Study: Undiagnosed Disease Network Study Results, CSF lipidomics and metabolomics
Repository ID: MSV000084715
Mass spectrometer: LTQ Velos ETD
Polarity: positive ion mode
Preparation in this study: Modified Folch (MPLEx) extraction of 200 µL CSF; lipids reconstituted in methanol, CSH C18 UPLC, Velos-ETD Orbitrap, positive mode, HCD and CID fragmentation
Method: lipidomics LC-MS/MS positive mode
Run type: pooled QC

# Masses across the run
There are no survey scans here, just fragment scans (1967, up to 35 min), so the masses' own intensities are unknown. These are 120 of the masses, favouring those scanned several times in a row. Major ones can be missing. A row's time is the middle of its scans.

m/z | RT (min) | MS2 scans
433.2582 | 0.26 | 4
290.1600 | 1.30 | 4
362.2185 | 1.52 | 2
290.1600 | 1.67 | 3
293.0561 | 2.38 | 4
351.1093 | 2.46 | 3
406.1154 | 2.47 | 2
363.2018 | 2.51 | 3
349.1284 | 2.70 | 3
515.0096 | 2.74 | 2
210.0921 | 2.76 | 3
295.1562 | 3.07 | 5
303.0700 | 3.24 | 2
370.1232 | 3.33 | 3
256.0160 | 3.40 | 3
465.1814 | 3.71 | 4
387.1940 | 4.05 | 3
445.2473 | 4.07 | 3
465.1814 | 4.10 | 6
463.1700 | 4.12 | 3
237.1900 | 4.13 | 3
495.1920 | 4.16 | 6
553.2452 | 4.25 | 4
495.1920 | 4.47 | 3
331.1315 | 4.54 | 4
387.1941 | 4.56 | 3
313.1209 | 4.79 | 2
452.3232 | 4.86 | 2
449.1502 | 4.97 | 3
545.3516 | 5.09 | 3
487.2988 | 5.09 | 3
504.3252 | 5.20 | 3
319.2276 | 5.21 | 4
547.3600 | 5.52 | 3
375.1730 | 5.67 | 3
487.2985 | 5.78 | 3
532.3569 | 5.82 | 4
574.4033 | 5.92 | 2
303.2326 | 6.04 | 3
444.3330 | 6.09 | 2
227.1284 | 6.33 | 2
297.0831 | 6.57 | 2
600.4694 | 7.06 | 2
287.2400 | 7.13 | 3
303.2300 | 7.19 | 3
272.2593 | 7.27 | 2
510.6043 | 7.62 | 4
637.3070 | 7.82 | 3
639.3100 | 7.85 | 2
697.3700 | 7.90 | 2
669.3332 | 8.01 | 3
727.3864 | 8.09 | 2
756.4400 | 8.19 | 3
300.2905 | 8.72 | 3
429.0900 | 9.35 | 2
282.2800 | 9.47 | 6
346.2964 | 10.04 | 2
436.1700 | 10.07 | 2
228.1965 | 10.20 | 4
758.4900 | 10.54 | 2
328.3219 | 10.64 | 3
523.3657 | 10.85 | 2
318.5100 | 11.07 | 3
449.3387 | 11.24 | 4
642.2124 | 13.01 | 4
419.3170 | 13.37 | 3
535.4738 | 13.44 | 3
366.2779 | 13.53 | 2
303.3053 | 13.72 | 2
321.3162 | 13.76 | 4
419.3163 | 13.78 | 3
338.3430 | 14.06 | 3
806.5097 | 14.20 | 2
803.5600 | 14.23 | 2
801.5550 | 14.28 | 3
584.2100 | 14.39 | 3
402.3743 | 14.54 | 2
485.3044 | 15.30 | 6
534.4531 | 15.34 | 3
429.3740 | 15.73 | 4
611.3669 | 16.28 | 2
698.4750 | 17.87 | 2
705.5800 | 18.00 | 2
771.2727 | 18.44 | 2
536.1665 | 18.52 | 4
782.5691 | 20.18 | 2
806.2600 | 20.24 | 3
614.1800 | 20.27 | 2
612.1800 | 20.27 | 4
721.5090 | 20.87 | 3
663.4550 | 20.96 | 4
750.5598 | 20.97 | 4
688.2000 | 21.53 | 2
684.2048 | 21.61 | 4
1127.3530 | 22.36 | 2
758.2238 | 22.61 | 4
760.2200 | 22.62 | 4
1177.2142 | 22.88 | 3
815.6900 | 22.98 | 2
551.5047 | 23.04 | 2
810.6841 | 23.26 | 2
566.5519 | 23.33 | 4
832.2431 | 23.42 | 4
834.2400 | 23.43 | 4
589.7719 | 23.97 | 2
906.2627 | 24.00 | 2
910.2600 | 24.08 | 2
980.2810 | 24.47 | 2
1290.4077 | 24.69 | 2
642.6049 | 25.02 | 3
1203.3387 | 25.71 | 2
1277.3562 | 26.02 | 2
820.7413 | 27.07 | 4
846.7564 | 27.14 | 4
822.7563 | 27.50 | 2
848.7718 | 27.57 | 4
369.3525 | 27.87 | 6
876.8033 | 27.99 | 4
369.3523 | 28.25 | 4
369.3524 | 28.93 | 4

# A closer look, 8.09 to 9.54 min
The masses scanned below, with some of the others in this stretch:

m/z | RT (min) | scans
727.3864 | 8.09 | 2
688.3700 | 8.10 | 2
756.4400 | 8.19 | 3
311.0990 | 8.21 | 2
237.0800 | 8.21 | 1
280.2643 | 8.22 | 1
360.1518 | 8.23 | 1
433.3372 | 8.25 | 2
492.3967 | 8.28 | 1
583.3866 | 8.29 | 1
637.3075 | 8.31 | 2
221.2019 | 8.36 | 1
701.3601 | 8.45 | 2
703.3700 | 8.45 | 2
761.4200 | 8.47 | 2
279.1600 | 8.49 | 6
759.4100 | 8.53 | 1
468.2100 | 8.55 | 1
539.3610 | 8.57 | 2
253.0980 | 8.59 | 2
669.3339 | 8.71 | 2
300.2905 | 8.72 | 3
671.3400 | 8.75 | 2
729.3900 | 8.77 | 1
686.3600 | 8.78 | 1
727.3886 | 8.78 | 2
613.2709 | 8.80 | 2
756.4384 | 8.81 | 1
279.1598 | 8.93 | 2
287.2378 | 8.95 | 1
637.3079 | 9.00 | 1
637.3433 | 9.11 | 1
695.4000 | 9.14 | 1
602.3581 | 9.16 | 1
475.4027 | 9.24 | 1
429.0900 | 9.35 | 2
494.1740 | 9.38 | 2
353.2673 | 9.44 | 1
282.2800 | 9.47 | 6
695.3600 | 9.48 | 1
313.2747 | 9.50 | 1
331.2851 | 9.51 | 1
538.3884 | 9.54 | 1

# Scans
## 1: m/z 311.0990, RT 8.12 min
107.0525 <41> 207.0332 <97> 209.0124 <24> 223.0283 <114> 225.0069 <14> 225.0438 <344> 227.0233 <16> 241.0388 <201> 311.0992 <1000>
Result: Reads as siloxane background ion.

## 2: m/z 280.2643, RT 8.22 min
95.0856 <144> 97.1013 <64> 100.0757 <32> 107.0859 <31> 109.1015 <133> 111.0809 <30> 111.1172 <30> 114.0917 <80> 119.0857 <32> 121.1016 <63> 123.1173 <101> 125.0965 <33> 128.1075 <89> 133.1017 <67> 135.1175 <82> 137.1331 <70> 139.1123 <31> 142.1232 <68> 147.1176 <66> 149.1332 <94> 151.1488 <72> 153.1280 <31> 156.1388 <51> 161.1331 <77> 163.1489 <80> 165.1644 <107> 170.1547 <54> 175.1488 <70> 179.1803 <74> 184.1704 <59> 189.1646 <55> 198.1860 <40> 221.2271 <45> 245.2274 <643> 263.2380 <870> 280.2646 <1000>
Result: Losses from the precursor: NH3 to 263.2380, H2O + NH3 to 245.2274. Tentatively the lipid FA 18:2 amide (C18H33NO, [M+H]+).

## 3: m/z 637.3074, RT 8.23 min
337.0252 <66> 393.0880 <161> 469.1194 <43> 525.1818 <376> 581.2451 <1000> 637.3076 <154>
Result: Losses from the precursor: C4H8 to 581.2451. Candidate ion formulas, none certain: C29H49O15+ 0.70. If right, neutral C29H48O15, [M+H]+.

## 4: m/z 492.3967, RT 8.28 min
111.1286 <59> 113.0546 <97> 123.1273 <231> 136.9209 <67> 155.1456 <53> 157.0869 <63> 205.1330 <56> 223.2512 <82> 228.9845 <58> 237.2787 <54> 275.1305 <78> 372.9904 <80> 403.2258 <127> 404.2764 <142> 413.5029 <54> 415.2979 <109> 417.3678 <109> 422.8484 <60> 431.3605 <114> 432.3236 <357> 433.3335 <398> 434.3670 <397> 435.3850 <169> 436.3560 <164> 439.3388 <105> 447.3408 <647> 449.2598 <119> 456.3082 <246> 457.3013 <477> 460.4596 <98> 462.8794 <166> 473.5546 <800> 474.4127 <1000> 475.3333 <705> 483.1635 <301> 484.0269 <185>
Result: Losses from the precursor: C2H7N to 447.3408. By mass alone: 157.0869 C8H13O3+.

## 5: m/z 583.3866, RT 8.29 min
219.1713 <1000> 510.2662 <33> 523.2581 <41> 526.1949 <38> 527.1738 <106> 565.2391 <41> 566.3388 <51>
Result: Best ion formula, uncertain: C33H51N4O5+. This ion alone may not settle the call.

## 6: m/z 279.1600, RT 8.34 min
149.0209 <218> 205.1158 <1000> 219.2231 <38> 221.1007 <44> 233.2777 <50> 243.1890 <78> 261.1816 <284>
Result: Best ion formula, uncertain: C16H23O4+. A better scan would help confirm this. Much of the strong signal is not assigned to this ion.

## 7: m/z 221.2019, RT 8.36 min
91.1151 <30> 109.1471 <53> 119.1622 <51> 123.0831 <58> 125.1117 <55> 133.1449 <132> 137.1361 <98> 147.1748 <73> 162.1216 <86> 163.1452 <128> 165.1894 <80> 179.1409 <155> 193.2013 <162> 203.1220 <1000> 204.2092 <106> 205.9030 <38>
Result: Not annotated.

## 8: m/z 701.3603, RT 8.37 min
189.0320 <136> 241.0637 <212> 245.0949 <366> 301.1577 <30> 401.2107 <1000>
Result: Best ion formula, uncertain: C35H59O10P2+.

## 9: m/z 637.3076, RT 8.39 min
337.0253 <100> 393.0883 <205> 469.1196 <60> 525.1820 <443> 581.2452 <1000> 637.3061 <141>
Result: Losses from the precursor: C4H8 to 581.2452. Candidate ion formulas, none certain: C29H49O15+ 0.81. If right, neutral C29H48O15, [M+H]+.

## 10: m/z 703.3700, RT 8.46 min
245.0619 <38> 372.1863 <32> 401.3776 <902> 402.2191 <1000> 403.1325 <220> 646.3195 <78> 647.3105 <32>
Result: Best ion formula, uncertain: C35H59O10P2+. What was isolated is the M+2 isotope of that ion.

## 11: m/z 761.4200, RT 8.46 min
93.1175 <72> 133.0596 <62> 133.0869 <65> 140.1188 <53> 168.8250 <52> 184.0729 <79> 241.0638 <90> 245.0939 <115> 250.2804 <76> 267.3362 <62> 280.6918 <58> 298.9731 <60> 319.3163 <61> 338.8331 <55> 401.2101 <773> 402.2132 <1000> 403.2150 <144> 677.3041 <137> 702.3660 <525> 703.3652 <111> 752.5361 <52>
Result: By mass alone: 140.1188 C7H14N3+, 133.0869 C6H13O3+.

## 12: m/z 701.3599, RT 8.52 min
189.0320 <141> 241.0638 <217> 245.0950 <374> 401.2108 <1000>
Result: Best ion formula, uncertain: C35H59O10P2+.

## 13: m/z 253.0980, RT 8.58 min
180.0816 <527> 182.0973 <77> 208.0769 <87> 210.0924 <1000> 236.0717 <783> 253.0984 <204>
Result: Ion formula C15H13N2O2+; adduct and structure open. Likely class: Benzazepines.

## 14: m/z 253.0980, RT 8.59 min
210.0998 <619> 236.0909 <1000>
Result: Ion formula C15H13N2O2+; adduct and structure open. A better scan would help confirm this. Much of the strong signal is not assigned to this ion.

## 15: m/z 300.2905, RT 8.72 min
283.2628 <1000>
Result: Ion formula C18H38NO2+; adduct and structure open. A better scan would help confirm this.

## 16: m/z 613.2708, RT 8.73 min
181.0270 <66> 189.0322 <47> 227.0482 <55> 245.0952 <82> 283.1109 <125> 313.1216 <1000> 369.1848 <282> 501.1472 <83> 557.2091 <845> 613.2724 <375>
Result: Losses from the precursor: C4H8 to 557.2091. Candidate ion formulas, none certain: C30H47O9P2+ 0.20.

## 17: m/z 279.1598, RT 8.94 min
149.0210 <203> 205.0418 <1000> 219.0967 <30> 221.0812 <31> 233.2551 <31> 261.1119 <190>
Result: Ion formula C16H23O4+; adduct and structure open. A better scan would help confirm this. Much of the strong signal is not assigned to this ion.

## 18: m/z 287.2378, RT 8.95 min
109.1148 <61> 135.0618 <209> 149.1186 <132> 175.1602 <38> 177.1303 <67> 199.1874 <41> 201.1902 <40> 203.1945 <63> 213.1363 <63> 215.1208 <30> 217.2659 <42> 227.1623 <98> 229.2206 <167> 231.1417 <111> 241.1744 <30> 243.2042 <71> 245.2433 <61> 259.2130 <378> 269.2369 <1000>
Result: Ion formula C20H31O+; adduct and structure open. A better scan would help confirm this.

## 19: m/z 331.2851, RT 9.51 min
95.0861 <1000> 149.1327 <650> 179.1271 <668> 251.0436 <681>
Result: Ion formula C19H39O4+; adduct and structure open.

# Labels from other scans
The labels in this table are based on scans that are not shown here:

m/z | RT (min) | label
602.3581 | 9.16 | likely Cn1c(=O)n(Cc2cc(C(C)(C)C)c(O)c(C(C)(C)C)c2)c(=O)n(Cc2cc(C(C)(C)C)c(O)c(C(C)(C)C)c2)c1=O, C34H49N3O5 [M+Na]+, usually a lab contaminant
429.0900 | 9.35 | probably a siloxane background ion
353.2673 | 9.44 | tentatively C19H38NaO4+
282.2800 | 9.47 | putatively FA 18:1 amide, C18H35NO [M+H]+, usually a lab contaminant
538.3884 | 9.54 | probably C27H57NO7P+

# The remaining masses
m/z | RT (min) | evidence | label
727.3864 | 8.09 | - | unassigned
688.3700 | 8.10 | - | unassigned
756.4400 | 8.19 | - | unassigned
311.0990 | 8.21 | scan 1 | probably a siloxane background ion
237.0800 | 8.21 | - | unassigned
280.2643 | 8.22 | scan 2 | tentatively FA 18:2 amide, C18H33NO [M+H]+
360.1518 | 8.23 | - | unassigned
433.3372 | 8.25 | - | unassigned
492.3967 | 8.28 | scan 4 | unassigned
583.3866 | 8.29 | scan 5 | tentatively C33H51N4O5+
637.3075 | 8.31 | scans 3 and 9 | unassigned
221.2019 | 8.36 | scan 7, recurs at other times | unassigned (perhaps background, or a peak's tail)
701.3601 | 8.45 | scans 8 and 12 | tentatively C35H59O10P2+
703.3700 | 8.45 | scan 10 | perhaps an isotope peak of C35H59O10P2+
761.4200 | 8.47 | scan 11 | unassigned
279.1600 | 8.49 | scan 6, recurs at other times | tentatively C16H23O4+ (the spectrum may be mixed) (perhaps background, or a peak's tail)
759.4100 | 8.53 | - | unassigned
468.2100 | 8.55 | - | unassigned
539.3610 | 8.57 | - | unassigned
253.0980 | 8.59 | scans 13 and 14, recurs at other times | C15H13N2O2+ (perhaps background, or a peak's tail)
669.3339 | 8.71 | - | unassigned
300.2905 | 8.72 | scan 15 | probably C18H38NO2+
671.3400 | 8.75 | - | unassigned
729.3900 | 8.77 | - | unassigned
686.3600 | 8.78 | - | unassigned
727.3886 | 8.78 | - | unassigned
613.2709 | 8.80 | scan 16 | unassigned
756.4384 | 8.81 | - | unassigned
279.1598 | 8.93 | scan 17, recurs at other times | probably C16H23O4+ (the spectrum may be mixed) (perhaps background, or a peak's tail)
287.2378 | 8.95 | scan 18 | probably C20H31O+
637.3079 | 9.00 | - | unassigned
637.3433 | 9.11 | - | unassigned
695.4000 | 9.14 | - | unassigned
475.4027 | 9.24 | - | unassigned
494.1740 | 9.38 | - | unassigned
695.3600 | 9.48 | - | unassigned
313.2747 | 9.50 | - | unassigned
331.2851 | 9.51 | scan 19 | C19H39O4+